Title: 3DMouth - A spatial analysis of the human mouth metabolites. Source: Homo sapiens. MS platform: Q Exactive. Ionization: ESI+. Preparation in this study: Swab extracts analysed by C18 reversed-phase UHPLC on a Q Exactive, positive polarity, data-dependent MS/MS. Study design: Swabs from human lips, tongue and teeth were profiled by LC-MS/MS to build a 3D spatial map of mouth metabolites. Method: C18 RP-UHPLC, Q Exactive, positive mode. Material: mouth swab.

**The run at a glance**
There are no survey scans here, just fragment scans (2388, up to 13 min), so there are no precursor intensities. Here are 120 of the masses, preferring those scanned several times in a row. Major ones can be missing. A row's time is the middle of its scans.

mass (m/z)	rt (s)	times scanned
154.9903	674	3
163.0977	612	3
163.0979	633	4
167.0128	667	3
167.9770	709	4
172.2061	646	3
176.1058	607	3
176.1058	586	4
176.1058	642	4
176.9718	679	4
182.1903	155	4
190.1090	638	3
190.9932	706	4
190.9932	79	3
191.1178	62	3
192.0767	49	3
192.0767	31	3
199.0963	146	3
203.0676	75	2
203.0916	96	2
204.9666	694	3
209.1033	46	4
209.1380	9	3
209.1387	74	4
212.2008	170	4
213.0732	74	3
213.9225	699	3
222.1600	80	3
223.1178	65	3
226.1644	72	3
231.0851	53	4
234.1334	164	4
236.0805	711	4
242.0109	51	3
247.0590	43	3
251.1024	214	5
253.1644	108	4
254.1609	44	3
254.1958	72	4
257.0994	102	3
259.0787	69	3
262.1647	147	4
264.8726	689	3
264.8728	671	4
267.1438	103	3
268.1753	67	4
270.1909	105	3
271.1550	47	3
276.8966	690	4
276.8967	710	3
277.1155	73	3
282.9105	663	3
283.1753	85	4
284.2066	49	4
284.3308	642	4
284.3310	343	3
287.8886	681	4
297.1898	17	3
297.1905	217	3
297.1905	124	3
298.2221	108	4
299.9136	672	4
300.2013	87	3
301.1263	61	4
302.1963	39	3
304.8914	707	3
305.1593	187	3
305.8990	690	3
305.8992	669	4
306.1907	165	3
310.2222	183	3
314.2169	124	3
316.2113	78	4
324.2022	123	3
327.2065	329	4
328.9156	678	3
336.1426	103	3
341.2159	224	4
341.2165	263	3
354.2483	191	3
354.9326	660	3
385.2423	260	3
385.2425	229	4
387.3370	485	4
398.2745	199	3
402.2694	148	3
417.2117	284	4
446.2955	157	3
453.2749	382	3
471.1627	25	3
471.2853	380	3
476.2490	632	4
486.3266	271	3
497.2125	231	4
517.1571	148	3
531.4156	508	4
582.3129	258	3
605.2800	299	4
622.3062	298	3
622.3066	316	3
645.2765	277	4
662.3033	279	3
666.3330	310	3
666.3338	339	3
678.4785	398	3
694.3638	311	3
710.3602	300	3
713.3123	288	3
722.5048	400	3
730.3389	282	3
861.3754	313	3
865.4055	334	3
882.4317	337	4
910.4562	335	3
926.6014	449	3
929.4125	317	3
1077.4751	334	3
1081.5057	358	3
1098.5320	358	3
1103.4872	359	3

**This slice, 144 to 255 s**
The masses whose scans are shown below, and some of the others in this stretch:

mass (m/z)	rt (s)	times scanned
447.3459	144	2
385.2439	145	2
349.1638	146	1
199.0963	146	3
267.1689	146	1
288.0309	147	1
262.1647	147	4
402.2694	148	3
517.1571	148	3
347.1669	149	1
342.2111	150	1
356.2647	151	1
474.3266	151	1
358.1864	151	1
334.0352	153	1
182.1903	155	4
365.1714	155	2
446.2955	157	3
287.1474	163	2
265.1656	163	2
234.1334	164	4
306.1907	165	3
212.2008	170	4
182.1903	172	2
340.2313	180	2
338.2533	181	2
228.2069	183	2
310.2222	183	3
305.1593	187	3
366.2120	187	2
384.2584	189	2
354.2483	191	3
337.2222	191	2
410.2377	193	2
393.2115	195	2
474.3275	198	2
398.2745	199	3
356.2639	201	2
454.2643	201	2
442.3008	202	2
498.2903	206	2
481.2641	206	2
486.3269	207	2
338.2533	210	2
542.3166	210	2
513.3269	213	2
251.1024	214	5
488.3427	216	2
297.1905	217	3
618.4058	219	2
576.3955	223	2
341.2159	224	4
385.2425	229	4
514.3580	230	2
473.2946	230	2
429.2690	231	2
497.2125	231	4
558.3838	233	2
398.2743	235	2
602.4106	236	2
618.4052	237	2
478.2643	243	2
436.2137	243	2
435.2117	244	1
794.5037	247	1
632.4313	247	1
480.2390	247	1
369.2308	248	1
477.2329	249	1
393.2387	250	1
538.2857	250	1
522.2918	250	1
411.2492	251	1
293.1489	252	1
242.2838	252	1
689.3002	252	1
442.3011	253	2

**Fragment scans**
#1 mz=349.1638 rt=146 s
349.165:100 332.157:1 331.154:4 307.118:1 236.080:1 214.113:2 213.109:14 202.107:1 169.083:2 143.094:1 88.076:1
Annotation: Neutral losses: H2O to 331.154. Fragments with one fitting formula: 88.076 C4H10NO+. No formula scored well. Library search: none.

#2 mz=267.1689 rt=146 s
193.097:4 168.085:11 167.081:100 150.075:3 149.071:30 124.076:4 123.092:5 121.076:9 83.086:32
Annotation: Best ion formula, uncertain: C14H23N2O3+. Estimated probability 0.86.
Annotated peaks: 167.081 C8H11N2O2+; 149.071 C8H9N2O+; 124.076 C7H10NO+; 123.092 C7H11N2+; 121.076 C7H9N2+; 83.086 C6H11+

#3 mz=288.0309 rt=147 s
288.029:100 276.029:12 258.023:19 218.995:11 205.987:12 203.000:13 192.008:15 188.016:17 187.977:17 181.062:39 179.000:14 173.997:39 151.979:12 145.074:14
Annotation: Neutral losses: CH2O to 258.023. Formula candidates: C12H11NNaO4S+, score 0.10. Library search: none.

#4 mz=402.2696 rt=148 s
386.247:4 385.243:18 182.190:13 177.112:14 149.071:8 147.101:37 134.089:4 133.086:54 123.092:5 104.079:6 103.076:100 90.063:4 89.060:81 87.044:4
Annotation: [M+NH4]+ of C17H36O9, probably COCCOCCOCCOCCOCCOCCOCCOCCO. Estimated probability 0.77. Class: Organooxygen compounds.
Ranked candidates for C17H36O9 [M+NH4]+: COCCOCCOCCOCCOCCOCCOCCOCCO (0.77); none of these (0.23)
Annotated peaks: 385.243 C17H37O9+ (loss of NH3); 182.190 C12H24N+; 177.112 C8H17O4+; 147.101 C7H15O3+ (*CCOCCOCCOC); 103.076 C5H11O2+ (*CCOCCOC); 89.060 C4H9O2+; 87.044 C4H7O2+

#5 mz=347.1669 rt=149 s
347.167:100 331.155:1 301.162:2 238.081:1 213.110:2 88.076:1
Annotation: C14H28NaO8+; most likely C14H28O8 as [M+Na]+. No structure assigned. This ion alone may not settle the call. Estimated probability 0.73.
Annotated peaks: 347.167 precursor; 301.162 C13H26NaO6+ (loss of CH2O2); 213.110 C9H18NaO4+

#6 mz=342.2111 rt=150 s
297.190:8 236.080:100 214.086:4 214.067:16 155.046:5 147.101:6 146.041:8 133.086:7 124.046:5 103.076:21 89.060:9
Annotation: Appears at about the same time as scan 5, and together they fit one molecule, C14H28O8, as [M+Na]+ there and [M+NH4]+ here. The ion is then C14H32NO8+.

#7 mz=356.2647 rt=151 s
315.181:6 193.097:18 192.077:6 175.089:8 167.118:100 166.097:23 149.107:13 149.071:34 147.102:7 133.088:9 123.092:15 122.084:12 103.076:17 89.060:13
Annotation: Fragments with one fitting formula: 89.060 C4H9O2+. No formula scored well. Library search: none.

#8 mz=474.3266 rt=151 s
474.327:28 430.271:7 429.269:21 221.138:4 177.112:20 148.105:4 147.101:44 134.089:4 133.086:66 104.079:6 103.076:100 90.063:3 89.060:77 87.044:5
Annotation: C21H48NO10+; most likely C21H44O10 as [M+NH4]+. No structure assigned. Estimated probability 0.91. Class: Organooxygen compounds. This scan alone may not settle the call.
Annotated peaks: 474.327 precursor; 429.269 C19H41O10+ (loss of C2H7N); 177.112 C8H17O4+; 147.101 C7H15O3+; 103.076 C5H11O2+; 89.060 C4H9O2+; 87.044 C4H7O2+

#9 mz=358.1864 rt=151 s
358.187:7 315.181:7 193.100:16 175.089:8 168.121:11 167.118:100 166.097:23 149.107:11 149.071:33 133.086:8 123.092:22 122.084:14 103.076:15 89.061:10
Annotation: C18H24N5O3+; most likely C18H23N5O3 as [M+H]+. No structure assigned. Estimated probability 0.86.
Annotated peaks: 358.187 precursor; 315.181 C17H23N4O2+ (loss of HNCO); 193.100 C15H13+; 175.089 C10H11N2O+; 167.118 C9H15N2O+; 166.097 C8H12N3O+; 149.107 C9H13N2+; 149.071 C8H9N2O+; 123.092 C7H11N2+; 103.076 C5H11O2+

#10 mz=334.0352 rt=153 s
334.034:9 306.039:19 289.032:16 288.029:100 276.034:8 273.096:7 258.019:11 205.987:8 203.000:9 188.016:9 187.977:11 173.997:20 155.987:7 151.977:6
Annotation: Probably not a sample metabolite as such: iron adduct ion, FeC11H18O8+. Estimated probability 0.80.

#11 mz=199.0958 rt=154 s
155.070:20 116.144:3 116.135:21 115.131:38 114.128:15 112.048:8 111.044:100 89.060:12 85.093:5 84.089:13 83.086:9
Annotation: Best ion formula, uncertain: C10H15O4+. Estimated probability 0.69.
Annotated peaks: 111.044 C6H7O2+ (loss of C4H8O2); 89.060 C4H9O2+; 83.086 C6H11+

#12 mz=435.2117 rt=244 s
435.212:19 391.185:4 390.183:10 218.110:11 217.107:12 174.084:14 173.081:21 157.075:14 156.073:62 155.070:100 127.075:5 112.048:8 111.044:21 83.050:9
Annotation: C20H33O10+; most likely C20H32O10 as [M+H]+. No structure assigned. What was isolated is the M+2 isotope of that ion. Estimated probability 0.73.

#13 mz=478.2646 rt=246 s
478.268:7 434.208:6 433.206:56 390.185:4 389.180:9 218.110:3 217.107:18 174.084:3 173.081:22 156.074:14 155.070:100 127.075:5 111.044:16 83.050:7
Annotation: C22H40NO10+; most likely C22H36O10 as [M+NH4]+. No structure assigned. This scan alone may not settle the call. Estimated probability 0.78.
Annotated peaks: 478.268 precursor; 433.206 C20H33O10+ (loss of C2H7N); 389.180 C18H29O9+ (loss of C4H11NO); 217.107 C10H17O5+; 127.075 C7H11O2+; 111.044 C6H7O2+; 83.050 C5H7O+

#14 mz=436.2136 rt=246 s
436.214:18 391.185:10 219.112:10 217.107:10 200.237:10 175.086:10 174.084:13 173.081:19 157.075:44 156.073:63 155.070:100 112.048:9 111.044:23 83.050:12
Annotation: Probably not a sample metabolite as such: magnesium adduct ion, MgC16H34N3O9+. Estimated probability 0.76.

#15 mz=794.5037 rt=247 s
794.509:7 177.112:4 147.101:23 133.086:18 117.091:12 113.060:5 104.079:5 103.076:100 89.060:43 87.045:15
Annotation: Best ion formula, uncertain: C36H76NO17+. Estimated probability 0.78.
Ranked candidates for C36H72O17 [M+NH4]+: C=CCOCCOCCOCCOCCOCCOCCOCCOCCOCCOCCOCCOCCOCCOCCOCCOCCOC (0.39); C=COCCCOCCOCCOCCOCCOCCOCCOCCOCCOCCOCCOCCOCCOCCOCCOCCOC (0.06); none of these (0.55)
Annotated peaks: 794.509 precursor; 147.101 C7H15O3+; 117.091 C6H13O2+; 113.060 C6H9O2+; 103.076 C5H11O2+; 89.060 C4H9O2+; 87.045 C4H7O2+

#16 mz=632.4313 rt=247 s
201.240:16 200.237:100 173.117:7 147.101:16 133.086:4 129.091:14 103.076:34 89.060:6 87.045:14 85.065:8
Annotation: Fragments with one fitting formula: 89.060 C4H9O2+, 87.045 C4H7O2+. Formula candidates: C33H63NO8P+, score 0.19. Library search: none.

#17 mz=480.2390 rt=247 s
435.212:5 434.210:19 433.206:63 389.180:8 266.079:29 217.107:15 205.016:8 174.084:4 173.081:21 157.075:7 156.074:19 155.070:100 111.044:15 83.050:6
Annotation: Best ion formula, uncertain: C21H38NO11+. Estimated probability 0.60.
Annotated peaks: 433.206 C20H33O10+ (loss of CH5NO); 389.180 C18H29O9+ (loss of C3H9NO2); 217.107 C10H17O5+; 111.044 C6H7O2+; 83.050 C5H7O+

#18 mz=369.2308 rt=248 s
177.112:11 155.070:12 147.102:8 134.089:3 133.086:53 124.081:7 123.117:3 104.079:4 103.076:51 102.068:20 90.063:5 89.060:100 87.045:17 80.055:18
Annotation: Fragments with one fitting formula: 89.060 C4H9O2+, 87.045 C4H7O2+. Commonly read as 89.060 (polyethylene glycol unit), though other structures fit. No formula scored well. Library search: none.

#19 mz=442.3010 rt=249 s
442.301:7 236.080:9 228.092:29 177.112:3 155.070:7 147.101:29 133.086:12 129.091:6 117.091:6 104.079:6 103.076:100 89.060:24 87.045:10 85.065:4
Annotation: Best ion formula, uncertain: C20H44NO9+. Estimated probability 0.56.
Ranked candidates for C20H40O9 [M+NH4]+: C=CCOCCOCCOCCOCCOCCOCCOCCOCCOC (0.40); none of these (0.60)
Annotated peaks: 442.301 precursor; 147.101 C7H15O3+; 129.091 C7H13O2+; 117.091 C6H13O2+; 103.076 C5H11O2+; 89.060 C4H9O2+; 87.045 C4H7O2+

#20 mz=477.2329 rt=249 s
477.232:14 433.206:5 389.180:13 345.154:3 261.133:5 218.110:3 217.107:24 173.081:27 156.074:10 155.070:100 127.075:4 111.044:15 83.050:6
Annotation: C22H37O11+; most likely C22H36O11 as [M+H]+. No structure assigned. Estimated probability 0.79.
Ranked candidates for C22H36O11 [M+H]+: O=C1CCCCC(=O)OCCOCCOC(=O)CCCCC(=O)OCCOCCOCCO1 (in silico) (0.20); none of these (0.80)
Annotated peaks: 477.232 precursor; 433.206 C20H33O10+ (loss of C2H4O); 389.180 C18H29O9+ (loss of C4H8O2); 261.133 C12H21O6+; 217.107 C10H17O5+; 127.075 C7H11O2+; 111.044 C6H7O2+; 83.050 C5H7O+

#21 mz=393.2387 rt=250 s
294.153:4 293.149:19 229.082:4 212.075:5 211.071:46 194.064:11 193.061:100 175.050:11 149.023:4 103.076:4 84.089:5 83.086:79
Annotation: Formula candidates: C21H33N2O5+, score 0.68. If right, neutral C21H32N2O5, [M+H]+. If C21H33N2O5+: fragment formulas: 293.149 C15H21N2O4+, 229.082 C9H13N2O5+, 211.071 C9H11N2O4+, 193.061 C9H9N2O3+, 175.050 C9H7N2O2+, 83.086 C6H11+. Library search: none.

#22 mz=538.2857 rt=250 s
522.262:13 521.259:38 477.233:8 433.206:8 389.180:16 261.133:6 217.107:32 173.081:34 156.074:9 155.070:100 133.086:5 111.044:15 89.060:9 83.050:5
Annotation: C24H44NO12+; most likely C24H40O12 as [M+NH4]+. No structure assigned. Estimated probability 0.88. Class: Carboxylic acids and derivatives.
Annotated peaks: 521.259 C24H41O12+ (loss of NH3); 477.233 C22H37O11+ (loss of C2H7NO); 433.206 C20H33O10+; 389.180 C18H29O9+; 261.133 C12H21O6+; 217.107 C10H17O5+; 111.044 C6H7O2+; 89.060 C4H9O2+; 83.050 C5H7O+

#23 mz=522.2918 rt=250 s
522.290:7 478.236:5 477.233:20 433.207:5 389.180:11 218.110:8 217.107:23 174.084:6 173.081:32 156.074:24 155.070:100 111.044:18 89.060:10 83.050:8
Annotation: Neutral losses: C2H7N to 477.233. Fragments with one fitting formula: 89.060 C4H9O2+. No formula scored well. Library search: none.

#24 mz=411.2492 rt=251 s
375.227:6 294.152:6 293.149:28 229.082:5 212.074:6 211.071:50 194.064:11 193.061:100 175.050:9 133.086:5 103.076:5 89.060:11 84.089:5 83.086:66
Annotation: Formula candidates: C21H35N2O6+, score 0.68. If right, neutral C21H34N2O6, [M+H]+. If C21H35N2O6+: peaks explained: 375.227 C21H31N2O4+, 293.149 C15H21N2O4+, 229.082 C9H13N2O5+, 211.071 C9H11N2O4+, 193.061 C9H9N2O3+, 175.050 C9H7N2O2+, 103.076 C5H11O2+, 83.086 C6H11+. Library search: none.

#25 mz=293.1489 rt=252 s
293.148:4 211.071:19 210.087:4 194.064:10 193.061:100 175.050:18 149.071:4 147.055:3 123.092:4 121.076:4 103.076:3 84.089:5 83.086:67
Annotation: Fragments with one fitting formula: 83.086 C6H11+. Formula candidates: C15H21N2O4+, score 0.35. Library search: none.

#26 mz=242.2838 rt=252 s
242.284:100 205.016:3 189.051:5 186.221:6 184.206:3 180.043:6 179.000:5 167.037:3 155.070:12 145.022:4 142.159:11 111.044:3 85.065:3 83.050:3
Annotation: Composition C16H36N+; not identified further.

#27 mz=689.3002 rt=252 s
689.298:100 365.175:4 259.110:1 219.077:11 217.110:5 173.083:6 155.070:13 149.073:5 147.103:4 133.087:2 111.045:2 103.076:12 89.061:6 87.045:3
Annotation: Best ion formula, uncertain: C30H50NaO16+. Estimated probability 0.53.
Annotated peaks: 689.298 precursor; 217.110 C10H17O5+; 147.103 C7H15O3+; 111.045 C6H7O2+; 103.076 C5H11O2+; 89.061 C4H9O2+; 87.045 C4H7O2+

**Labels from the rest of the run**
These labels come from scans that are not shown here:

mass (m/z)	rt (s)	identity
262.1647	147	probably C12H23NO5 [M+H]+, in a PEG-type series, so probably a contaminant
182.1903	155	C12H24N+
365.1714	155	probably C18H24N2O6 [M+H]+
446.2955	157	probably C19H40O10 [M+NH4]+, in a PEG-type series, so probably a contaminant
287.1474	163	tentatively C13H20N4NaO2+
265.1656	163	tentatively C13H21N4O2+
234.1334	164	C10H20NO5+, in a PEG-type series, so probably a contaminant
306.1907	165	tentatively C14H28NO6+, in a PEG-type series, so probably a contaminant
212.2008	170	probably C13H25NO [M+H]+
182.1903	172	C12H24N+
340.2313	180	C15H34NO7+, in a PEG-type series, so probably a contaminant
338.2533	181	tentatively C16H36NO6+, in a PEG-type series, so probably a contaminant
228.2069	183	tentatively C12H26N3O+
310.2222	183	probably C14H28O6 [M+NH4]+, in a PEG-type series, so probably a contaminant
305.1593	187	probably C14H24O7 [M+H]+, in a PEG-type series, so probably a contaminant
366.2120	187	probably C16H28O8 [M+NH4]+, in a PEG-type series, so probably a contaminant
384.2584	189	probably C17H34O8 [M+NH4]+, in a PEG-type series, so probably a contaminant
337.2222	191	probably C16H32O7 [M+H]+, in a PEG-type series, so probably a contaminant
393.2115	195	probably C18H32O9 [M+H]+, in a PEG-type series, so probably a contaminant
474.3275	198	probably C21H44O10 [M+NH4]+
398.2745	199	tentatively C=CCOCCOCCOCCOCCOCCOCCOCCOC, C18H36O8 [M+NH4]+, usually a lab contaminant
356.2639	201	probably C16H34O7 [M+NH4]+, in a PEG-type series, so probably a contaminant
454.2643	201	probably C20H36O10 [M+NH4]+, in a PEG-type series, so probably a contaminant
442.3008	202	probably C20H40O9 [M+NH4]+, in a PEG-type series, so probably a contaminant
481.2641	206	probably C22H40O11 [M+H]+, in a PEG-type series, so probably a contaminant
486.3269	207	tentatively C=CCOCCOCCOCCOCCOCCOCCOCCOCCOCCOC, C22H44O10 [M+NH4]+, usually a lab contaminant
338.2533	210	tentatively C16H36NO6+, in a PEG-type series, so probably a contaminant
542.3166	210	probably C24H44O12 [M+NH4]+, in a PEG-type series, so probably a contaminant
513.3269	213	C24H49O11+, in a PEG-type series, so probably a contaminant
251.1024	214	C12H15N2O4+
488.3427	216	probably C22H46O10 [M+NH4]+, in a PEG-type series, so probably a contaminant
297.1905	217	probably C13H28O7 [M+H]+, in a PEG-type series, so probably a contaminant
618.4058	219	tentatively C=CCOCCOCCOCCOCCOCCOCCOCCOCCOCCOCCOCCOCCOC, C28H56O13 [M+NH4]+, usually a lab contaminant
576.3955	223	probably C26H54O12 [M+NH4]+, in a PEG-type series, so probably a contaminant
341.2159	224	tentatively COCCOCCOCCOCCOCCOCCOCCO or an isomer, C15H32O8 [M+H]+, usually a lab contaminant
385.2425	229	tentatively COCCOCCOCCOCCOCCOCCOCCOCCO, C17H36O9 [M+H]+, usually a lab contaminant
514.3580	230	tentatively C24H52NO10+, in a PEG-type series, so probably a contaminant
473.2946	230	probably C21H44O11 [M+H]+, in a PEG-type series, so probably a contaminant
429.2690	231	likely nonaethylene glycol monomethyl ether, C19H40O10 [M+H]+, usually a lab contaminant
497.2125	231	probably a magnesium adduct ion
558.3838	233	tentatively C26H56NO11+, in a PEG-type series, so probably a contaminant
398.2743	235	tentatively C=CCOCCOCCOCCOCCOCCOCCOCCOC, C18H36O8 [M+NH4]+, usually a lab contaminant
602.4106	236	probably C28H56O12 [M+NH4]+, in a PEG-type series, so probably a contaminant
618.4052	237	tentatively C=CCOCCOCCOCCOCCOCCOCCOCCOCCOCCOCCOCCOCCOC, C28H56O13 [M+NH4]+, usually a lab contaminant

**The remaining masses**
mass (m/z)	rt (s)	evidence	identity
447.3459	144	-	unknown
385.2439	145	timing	probably [M+H]+ of the molecule that gives 402.2694 (likely COCCOCCOCCOCCOCCOCCOCCOCCO), usually a lab contaminant
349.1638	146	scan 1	unknown
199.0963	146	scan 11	tentatively C10H15O4+
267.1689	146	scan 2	tentatively C14H23N2O3+
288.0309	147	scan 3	unknown
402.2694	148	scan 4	likely COCCOCCOCCOCCOCCOCCOCCOCCO, C17H36O9 [M+NH4]+, usually a lab contaminant
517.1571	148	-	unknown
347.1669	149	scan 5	probably C14H28O8 [M+Na]+
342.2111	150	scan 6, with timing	probably [M+NH4]+ of the molecule that gives 347.1669 (C14H28O8)
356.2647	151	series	likely a PEG-type polymer or detergent, in a series 44.026 Da apart in neutral mass
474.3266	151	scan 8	probably C21H44O10 [M+NH4]+, in a PEG-type series, so probably a contaminant
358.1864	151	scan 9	probably C18H23N5O3 [M+H]+
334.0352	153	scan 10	probably an iron adduct ion
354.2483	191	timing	probably [M+NH4]+ of the molecule that gives 337.2222 (C16H32O7), in a PEG-type series, so probably a contaminant
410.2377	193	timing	probably [M+NH4]+ of the molecule that gives 393.2115 (C18H32O9), in a PEG-type series, so probably a contaminant
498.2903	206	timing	probably [M+NH4]+ of the molecule that gives 481.2641 (C22H40O11), in a PEG-type series, so probably a contaminant
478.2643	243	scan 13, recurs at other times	probably C22H36O10 [M+NH4]+ (perhaps background, or a peak's tail)
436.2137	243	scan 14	probably a magnesium adduct ion
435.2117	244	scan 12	perhaps an isotope peak of C20H33O10+
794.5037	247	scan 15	tentatively C36H76NO17+, in a PEG-type series, so probably a contaminant
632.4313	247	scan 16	unknown
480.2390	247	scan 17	tentatively C21H38NO11+
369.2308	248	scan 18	unknown
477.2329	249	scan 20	probably C22H36O11 [M+H]+, in a PEG-type series, so probably a contaminant
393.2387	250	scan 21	unknown
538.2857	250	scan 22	probably C24H40O12 [M+NH4]+, in a PEG-type series, so probably a contaminant
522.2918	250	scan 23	unknown
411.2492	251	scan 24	unknown
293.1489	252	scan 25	unknown
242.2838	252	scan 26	probably C16H36N+
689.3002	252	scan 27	tentatively C30H50NaO16+
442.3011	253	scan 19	tentatively C20H44NO9+, in a PEG-type series, so probably a contaminant

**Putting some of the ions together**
- At 148 s, 2 masses probably come from one molecule, likely COCCOCCOCCOCCOCCOCCOCCOCCO (C17H36O9), usually a lab contaminant: 402.2694 [M+NH4]+ and 385.2439 [M+H]+.
- At 149 s, 2 masses probably come from one molecule, C14H28O8: 347.1669 [M+Na]+ and 342.2111 [M+NH4]+.
- At 191 s, 2 masses probably come from one molecule, C16H32O7, in a PEG-type series, so probably a contaminant: 337.2222 [M+H]+ and 354.2483 [M+NH4]+.
- At 195 s, 2 masses probably come from one molecule, C18H32O9, in a PEG-type series, so probably a contaminant: 393.2115 [M+H]+ and 410.2377 [M+NH4]+.
- At 206 s, 2 masses probably come from one molecule, C22H40O11, in a PEG-type series, so probably a contaminant: 481.2641 [M+H]+ and 498.2903 [M+NH4]+.